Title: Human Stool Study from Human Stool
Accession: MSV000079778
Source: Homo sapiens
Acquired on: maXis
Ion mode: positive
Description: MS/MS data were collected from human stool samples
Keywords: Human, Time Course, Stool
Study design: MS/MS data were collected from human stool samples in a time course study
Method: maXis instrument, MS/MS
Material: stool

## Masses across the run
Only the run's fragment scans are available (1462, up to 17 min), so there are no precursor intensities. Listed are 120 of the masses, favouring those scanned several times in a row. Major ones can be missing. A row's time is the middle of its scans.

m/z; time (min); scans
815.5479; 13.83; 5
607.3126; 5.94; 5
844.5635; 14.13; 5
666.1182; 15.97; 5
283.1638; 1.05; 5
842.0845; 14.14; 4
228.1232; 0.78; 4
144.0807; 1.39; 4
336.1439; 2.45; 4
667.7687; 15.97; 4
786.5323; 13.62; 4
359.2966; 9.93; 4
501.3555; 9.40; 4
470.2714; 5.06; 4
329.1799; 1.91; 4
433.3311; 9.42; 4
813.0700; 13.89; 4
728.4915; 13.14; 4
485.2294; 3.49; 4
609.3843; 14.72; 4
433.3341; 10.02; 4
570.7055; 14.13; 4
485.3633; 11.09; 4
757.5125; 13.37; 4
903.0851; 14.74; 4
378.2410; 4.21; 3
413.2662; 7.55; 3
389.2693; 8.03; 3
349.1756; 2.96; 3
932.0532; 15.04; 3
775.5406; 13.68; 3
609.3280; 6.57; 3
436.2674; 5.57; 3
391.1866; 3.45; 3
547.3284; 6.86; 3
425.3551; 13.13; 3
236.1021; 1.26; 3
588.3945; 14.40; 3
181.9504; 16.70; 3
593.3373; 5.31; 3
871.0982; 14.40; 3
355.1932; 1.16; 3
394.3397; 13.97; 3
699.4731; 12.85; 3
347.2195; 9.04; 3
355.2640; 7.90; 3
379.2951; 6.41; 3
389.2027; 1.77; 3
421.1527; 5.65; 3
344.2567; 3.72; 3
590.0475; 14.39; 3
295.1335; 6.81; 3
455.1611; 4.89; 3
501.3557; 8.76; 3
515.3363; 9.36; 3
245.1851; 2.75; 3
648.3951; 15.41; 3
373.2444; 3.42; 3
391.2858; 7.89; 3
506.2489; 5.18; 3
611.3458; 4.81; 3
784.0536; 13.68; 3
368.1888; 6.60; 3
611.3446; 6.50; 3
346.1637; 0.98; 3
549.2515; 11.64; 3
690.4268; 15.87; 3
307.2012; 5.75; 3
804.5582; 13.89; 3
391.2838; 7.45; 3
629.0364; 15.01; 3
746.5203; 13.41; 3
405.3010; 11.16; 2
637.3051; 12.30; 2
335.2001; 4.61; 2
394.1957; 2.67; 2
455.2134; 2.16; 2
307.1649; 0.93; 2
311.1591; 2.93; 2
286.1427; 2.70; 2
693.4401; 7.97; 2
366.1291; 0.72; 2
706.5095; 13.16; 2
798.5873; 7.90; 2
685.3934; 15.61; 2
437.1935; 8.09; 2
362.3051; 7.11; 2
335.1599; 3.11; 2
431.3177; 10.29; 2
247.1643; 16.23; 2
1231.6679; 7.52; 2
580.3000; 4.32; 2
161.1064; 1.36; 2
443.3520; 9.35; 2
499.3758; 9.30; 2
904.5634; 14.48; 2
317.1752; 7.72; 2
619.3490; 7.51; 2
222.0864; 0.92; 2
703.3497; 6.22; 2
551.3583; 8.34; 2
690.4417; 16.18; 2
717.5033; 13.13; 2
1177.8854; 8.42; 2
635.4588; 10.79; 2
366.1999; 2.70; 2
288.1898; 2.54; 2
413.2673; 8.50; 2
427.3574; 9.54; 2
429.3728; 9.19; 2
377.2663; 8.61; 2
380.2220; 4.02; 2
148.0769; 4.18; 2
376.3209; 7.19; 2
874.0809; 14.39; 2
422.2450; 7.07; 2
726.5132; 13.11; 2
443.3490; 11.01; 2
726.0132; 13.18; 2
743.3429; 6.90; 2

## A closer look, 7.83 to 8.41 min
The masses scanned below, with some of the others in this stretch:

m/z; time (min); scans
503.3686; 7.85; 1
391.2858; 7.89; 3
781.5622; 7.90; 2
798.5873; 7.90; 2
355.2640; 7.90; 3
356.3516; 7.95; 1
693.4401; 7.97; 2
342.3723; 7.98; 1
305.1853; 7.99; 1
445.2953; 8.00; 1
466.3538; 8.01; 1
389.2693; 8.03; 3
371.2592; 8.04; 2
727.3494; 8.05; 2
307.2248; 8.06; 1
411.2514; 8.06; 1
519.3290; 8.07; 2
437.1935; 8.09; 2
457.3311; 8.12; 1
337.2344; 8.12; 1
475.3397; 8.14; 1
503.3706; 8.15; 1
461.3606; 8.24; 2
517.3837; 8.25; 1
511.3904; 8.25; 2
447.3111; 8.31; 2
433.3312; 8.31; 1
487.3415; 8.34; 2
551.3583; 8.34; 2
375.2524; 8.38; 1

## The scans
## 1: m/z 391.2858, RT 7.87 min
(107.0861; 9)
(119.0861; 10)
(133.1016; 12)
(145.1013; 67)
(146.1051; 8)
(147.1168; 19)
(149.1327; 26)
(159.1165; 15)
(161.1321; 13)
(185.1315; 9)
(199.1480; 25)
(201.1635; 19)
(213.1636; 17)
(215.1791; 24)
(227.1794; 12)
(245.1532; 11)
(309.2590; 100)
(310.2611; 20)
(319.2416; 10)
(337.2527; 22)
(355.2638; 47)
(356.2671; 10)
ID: Putatively 12-Ketolithocholic acid (C24H38O4, [M+H]+): C1C(=O)C2(C)C(C(C)CCC(=O)O)CCC2C2CCC3CC(O)CCC3(C)C12.
Peaks:
355.2638 = C24H35O2+ (2 H2O lost)
337.2527 = C24H33O+ (3 H2O lost)
319.2416 = C24H31+
309.2590 = C23H33+
245.1532 = C16H21O2+
227.1794 = C17H23+
215.1791 = C16H23+
213.1636 = C16H21+
201.1635 = C15H21+
199.1480 = C15H19+
185.1315 = C14H17+
161.1321 = C12H17+
159.1165 = C12H15+
149.1327 = C11H17+
147.1168 = C11H15+
145.1013 = C11H13+
133.1016 = C10H13+
119.0861 = C9H11+
107.0861 = C8H11+

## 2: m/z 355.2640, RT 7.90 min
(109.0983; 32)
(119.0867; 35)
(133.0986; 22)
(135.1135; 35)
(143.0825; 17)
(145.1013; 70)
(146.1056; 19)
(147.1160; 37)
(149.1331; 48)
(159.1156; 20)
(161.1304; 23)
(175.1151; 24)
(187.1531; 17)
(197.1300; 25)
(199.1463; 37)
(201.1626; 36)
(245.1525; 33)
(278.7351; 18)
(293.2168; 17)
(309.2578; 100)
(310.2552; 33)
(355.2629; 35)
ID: Comes out with scan 1, and the two masses fit one molecule, C24H38O4, as [M+H]+ there and [M+H-2H2O]+ here. That would make the ion C24H35O2+.

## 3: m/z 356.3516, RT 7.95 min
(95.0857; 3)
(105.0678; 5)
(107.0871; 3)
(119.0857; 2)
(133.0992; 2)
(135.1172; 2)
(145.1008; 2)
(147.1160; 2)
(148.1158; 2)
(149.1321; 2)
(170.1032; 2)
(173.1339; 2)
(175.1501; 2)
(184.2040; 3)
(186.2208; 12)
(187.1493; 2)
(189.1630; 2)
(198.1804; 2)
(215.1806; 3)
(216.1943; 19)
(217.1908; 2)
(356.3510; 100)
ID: Best ion formula, uncertain: C22H46NO2+. (p = 0.66).
Peaks:
356.3510 = precursor
216.1943 = C12H26NO2+
189.1630 = C14H21+
186.2208 = C12H28N+
149.1321 = C11H17+
147.1160 = C11H15+
135.1172 = C10H15+
119.0857 = C9H11+
95.0857 = C7H11+

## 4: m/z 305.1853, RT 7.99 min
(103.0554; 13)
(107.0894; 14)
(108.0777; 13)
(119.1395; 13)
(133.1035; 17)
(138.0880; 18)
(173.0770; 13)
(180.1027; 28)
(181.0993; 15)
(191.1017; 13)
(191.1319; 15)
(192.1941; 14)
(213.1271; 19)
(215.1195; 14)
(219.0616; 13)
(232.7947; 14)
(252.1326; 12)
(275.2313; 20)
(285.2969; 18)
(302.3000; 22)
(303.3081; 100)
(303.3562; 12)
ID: Small ions: 103.0554 C8H7+. Formula: undetermined. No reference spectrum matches.

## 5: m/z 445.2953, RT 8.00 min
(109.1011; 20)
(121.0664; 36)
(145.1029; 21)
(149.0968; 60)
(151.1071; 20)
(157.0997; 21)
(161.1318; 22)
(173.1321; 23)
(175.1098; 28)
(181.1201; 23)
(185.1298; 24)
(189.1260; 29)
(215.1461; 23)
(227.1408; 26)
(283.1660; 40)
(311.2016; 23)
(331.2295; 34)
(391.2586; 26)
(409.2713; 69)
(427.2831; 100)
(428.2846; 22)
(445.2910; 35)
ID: Best ion formula, uncertain: C27H41O5+. A better scan would help confirm this.

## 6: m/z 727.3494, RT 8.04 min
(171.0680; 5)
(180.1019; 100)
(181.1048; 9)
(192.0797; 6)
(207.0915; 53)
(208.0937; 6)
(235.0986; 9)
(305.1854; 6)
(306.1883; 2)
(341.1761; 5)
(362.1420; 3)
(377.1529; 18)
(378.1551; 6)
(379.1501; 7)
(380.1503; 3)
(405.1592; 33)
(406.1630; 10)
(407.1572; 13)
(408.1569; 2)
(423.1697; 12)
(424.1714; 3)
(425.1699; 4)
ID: Formula candidates: C44H47N4O6+ 0.12. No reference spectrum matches.

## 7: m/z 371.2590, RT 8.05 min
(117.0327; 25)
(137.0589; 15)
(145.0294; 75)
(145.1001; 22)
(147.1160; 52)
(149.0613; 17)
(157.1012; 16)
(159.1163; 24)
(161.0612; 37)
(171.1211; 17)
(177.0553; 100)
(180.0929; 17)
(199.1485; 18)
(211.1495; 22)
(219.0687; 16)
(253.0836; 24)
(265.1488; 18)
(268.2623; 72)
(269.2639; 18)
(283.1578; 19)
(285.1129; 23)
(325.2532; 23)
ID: Ion formula C24H35O3+; adduct and structure open. A better scan would help confirm this.

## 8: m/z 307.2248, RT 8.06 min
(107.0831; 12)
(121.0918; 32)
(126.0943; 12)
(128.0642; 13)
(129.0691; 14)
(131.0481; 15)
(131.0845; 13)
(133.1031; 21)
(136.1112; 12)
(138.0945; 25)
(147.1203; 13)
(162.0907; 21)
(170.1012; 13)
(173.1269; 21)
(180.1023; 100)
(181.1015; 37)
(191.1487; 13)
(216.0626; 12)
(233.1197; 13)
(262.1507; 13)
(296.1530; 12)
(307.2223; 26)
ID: Ion formula C17H32NaO3+; adduct and structure open. This ion alone may not settle the call. Much of the strong signal is not assigned to this ion.

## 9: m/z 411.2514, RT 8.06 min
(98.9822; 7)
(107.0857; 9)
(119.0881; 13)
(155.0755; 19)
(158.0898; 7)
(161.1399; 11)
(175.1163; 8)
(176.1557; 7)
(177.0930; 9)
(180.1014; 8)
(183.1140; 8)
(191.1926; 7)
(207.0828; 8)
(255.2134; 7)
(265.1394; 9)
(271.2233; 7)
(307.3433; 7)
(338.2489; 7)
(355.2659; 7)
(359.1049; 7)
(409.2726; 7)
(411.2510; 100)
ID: Ion formula C24H36NaO4+; adduct and structure open. This ion alone may not settle the call.

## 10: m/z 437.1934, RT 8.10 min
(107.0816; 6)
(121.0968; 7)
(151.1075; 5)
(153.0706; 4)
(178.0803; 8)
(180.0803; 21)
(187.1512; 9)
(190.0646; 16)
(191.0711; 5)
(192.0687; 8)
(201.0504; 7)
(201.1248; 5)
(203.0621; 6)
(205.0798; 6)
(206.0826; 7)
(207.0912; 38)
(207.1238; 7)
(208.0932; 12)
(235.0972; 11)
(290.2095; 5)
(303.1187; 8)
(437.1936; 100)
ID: Best ion formula, uncertain: C24H30NaO6+. This ion alone may not settle the call.

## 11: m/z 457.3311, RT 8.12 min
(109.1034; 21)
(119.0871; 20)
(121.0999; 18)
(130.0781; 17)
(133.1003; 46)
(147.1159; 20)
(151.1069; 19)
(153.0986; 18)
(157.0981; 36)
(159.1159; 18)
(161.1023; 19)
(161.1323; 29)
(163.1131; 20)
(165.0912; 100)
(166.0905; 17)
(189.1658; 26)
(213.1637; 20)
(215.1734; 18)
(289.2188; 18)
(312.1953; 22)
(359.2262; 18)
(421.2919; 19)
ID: Best ion formula, uncertain: C29H45O4+. Much of the strong signal is not assigned to this ion.

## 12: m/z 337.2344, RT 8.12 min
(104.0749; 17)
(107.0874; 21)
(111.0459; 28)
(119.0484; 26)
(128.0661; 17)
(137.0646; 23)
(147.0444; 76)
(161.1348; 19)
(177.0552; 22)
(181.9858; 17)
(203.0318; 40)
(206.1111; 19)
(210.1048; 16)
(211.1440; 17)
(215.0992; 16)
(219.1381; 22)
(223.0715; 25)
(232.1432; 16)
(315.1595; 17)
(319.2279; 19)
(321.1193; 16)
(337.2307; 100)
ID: Formula: undetermined. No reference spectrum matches.

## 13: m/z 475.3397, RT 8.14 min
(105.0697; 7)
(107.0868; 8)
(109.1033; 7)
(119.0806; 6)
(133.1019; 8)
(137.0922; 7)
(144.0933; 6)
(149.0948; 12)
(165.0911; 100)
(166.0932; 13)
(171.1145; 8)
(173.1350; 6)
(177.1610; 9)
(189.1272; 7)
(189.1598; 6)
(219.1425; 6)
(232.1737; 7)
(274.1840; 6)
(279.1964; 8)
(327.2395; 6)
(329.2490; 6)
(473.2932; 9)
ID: Best ion formula, uncertain: C29H47O5+. A better scan would help confirm this. (p = 0.76).
Peaks:
329.2490 = C22H33O2+
279.1964 = C17H27O3+
189.1272 = C13H17O+
165.0911 = C10H13O2+
133.1019 = C10H13+
105.0697 = C8H9+

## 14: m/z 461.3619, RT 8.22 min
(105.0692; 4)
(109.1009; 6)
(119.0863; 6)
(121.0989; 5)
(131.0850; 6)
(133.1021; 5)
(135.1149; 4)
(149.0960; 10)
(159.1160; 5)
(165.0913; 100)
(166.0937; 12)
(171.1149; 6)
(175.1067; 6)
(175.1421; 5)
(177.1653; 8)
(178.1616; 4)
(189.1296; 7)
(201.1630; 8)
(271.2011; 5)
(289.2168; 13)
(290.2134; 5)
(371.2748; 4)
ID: Best ion formula, uncertain: C29H49O4+. (p = 0.64).
Chance of each structure for C29H48O4 [M+H]+:
39% 13'-carboxy-alpha-tocopherol, Cc1c(C)c2c(c(C)c1O)CCC(C)(CCCC(C)CCCC(C)CCCC(C)C(=O)O)O2
61% other
Peaks:
289.2168 = C19H29O2+
201.1630 = C15H21+
165.0913 = C10H13O2+
159.1160 = C12H15+
149.0960 = C10H13O+
133.1021 = C10H13+
131.0850 = C10H11+
119.0863 = C9H11+
109.1009 = C8H13+
105.0692 = C8H9+

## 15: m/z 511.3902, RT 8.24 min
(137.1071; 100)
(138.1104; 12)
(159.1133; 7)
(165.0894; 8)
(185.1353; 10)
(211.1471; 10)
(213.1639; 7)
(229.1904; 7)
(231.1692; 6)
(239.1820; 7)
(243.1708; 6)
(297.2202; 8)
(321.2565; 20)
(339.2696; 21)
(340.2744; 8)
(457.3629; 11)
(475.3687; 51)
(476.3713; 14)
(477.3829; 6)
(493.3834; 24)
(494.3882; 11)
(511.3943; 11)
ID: [M+H]+ of C32H50N2O3; a weak lead is CC(CCC(=O)NCCNc1ccccc1)C1CCC2C3CCC4CC(O)CCC4(C)C3CC(O)C12C or something close to it. (p = 0.51). Likely class: Steroids and steroid derivatives.
Peaks:
511.3943 = precursor
475.3687 = C32H47N2O+ (2 H2O lost)
339.2696 = C24H35O+
321.2565 = C24H33+
297.2202 = C21H29O+
243.1708 = C12H23N2O3+
231.1692 = C11H23N2O3+
229.1904 = C12H25N2O2+
213.1639 = C16H21+
211.1471 = C16H19+
159.1133 = C7H15N2O2+
137.1071 = C8H13N2+

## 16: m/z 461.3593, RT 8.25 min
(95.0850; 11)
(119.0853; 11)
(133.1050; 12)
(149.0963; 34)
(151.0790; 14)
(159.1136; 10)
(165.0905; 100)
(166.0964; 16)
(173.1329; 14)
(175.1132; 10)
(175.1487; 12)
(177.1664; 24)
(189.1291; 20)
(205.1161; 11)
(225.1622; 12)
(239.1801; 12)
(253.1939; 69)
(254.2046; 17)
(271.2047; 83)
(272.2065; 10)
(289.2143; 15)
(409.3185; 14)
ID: Best ion formula, uncertain: C29H49O4+. A better scan would help confirm this. (p = 0.72).
Chance of each structure for C29H48O4 [M+H]+:
13% 13'-carboxy-alpha-tocopherol, Cc1c(C)c2c(c(C)c1O)CCC(C)(CCCC(C)CCCC(C)CCCC(C)C(=O)O)O2
87% other
Peaks:
289.2143 = C19H29O2+
271.2047 = C19H27O+
254.2046 = C19H26+•
253.1939 = C19H25+
239.1801 = C18H23+
225.1622 = C17H21+
175.1487 = C13H19+
173.1329 = C13H17+
165.0905 = C10H13O2+
149.0963 = C10H13O+
119.0853 = C9H11+
95.0850 = C7H11+

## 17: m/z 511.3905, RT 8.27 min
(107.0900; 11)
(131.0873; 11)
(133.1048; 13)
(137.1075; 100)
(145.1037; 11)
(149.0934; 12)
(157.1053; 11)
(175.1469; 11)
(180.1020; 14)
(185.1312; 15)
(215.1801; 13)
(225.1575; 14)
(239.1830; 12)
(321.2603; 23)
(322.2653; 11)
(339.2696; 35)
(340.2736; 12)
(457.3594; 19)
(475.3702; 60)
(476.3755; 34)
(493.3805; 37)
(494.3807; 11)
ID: [M+H]+ of C32H50N2O3; a weak lead is CC(CCC(=O)NCCNc1ccccc1)C1CCC2C3CCC4CC(O)CCC4(C)C3CC(O)C12C or something close to it. (p = 0.50).
Peaks:
493.3805 = C32H49N2O2+ (H2O lost)
476.3755 = C32H48N2O+•
475.3702 = C32H47N2O+ (2 H2O lost)
457.3594 = C32H45N2+ (3 H2O lost)
339.2696 = C24H35O+
322.2653 = C24H34+•
215.1801 = C16H23+
185.1312 = C14H17+
180.1020 = C10H14NO2+
175.1469 = C13H19+
137.1075 = C8H13N2+

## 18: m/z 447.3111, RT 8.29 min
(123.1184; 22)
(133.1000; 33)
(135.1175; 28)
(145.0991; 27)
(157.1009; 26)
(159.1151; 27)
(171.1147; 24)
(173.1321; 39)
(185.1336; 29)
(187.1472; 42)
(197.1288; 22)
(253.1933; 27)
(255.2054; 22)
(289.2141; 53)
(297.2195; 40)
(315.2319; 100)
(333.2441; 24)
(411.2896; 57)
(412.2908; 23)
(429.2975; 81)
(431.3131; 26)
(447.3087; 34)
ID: Ion formula C27H43O5+; adduct and structure open. (p = 1.00). Likely class: Prenol lipids.
Peaks:
447.3087 = precursor
429.2975 = C27H41O4+ (H2O lost)
411.2896 = C27H39O3+ (2 H2O lost)
333.2441 = C21H33O3+
315.2319 = C21H31O2+
297.2195 = C21H29O+
289.2141 = C19H29O2+
253.1933 = C19H25+
187.1472 = C14H19+
185.1336 = C14H17+
173.1321 = C13H17+
157.1009 = C12H13+
135.1175 = C10H15+
133.1000 = C10H13+

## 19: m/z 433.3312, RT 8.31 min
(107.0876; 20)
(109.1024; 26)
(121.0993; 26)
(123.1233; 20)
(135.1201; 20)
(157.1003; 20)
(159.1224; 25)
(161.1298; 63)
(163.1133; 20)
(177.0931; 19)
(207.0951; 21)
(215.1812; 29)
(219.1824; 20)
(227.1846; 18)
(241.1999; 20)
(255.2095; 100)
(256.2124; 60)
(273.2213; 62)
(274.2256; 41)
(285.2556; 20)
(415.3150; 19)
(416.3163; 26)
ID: Ion formula C27H45O4+; adduct and structure open. Much of the strong signal is not assigned to this ion.

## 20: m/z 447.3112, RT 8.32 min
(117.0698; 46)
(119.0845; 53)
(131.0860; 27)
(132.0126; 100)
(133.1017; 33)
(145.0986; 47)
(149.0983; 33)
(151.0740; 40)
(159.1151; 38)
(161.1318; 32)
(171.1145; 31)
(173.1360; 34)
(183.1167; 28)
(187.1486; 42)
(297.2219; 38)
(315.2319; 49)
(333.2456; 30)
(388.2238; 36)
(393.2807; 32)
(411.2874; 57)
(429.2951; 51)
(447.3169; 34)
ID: Likely formula C27H42O5 ([M+H]+, ion C27H43O5+).

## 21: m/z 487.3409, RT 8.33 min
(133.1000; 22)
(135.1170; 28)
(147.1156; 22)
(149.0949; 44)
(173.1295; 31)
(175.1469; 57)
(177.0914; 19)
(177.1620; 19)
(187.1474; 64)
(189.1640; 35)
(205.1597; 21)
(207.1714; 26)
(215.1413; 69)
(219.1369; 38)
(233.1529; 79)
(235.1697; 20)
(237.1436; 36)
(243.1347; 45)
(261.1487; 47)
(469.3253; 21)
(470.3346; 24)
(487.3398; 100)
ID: Likely formula C30H46O5 ([M+H]+, ion C30H47O5+). (p = 0.93).
Peaks:
487.3398 = precursor
261.1487 = C16H21O3+
235.1697 = C15H23O2+
233.1529 = C15H21O2+
219.1369 = C14H19O2+
205.1597 = C14H21O+
189.1640 = C14H21+
187.1474 = C14H19+
177.0914 = C11H13O2+
175.1469 = C13H19+
149.0949 = C10H13O+
147.1156 = C11H15+
135.1170 = C10H15+
133.1000 = C10H13+

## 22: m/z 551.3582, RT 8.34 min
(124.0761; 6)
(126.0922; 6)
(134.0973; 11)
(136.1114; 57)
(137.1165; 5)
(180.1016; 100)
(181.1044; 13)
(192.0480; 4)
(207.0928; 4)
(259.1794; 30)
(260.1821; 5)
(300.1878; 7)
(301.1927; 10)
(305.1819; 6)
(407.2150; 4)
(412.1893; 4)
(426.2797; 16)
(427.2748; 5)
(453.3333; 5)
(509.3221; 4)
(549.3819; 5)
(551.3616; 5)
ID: Small ions: 134.0973 C9H12N+, 126.0922 C7H12NO+. Formula: undetermined. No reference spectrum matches.

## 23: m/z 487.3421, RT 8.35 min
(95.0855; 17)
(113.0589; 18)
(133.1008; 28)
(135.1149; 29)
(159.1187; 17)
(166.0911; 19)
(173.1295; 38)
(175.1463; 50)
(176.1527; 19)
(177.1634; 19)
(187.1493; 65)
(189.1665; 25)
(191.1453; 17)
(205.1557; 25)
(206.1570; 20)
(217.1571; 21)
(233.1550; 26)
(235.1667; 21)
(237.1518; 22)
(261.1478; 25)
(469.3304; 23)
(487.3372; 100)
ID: Neutral losses: H2O to 469.3304. Small ions: 133.1008 C10H13+, 95.0855 C7H11+. Formula: undetermined. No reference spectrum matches.

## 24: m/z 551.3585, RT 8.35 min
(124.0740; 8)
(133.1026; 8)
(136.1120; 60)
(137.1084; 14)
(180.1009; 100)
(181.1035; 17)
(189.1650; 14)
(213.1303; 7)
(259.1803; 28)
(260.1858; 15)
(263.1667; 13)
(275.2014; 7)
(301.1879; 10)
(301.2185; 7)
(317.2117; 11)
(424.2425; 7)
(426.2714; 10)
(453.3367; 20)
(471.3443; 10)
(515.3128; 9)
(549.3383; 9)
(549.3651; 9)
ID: Small ions: 137.1084 C8H13N2+, 136.1120 C9H14N+. Formula: undetermined. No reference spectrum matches.

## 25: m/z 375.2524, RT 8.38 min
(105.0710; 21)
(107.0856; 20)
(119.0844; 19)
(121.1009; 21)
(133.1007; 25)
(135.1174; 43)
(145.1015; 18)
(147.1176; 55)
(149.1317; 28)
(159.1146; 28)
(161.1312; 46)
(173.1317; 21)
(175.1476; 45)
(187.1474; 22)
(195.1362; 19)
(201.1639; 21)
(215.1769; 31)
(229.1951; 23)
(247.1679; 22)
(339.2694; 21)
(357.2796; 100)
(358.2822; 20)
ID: Best ion formula, uncertain: C23H35O4+. (p = 0.78).
Peaks:
247.1679 = C16H23O2+
229.1951 = C17H25+
201.1639 = C15H21+
187.1474 = C14H19+
175.1476 = C13H19+
173.1317 = C13H17+
149.1317 = C11H17+
147.1176 = C11H15+
145.1015 = C11H13+
135.1174 = C10H15+
133.1007 = C10H13+
121.1009 = C9H13+
119.0844 = C9H11+
107.0856 = C8H11+
105.0710 = C8H9+

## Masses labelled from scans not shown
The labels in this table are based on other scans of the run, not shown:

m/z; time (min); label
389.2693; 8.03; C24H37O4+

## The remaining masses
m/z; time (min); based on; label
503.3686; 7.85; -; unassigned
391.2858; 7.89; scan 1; putatively 12-Ketolithocholic acid, C24H38O4 [M+H]+
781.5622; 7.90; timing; probably [2M+H]+ of the molecule that gives 391.2858 (putatively 12-Ketolithocholic acid)
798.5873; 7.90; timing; probably [2M+NH4]+ of the molecule that gives 391.2858 (putatively 12-Ketolithocholic acid)
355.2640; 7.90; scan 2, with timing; probably [M+H-2H2O]+ of the molecule that gives 391.2858 (putatively 12-Ketolithocholic acid)
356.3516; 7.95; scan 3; tentatively C22H46NO2+
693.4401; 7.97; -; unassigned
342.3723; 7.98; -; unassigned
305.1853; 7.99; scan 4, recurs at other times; unassigned (perhaps background, or a peak's tail)
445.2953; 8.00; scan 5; tentatively C27H41O5+
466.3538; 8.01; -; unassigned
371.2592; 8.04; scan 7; probably C24H35O3+
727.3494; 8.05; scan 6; unassigned
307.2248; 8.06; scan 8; probably C17H32NaO3+ (the spectrum may be mixed)
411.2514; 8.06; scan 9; probably C24H36NaO4+
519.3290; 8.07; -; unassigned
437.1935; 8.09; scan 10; tentatively C24H30NaO6+
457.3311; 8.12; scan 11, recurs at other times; tentatively C29H45O4+ (the spectrum may be mixed) (perhaps background, or a peak's tail)
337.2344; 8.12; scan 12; unassigned
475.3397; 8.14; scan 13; tentatively C29H47O5+
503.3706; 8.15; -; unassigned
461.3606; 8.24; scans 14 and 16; tentatively C29H49O4+
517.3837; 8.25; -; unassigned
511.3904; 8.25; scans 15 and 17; tentatively CC(CCC(=O)NCCNc1ccccc1)C1CCC2C3CCC4CC(O)CCC4(C)C3CC(O)C12C or an isomer, C32H50N2O3 [M+H]+
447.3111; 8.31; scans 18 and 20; probably C27H42O5 [M+H]+
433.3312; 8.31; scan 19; probably C27H45O4+ (the spectrum may be mixed)
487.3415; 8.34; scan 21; probably C30H46O5 [M+H]+
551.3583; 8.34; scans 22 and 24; unassigned
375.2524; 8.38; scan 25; tentatively C23H35O4+

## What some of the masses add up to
- At 7.89 min, 4 masses probably come from one molecule, putatively 12-Ketolithocholic acid (C24H38O4): 391.2858 [M+H]+, 355.2640 [M+H-2H2O]+, 781.5622 [2M+H]+ and 798.5873 [2M+NH4]+.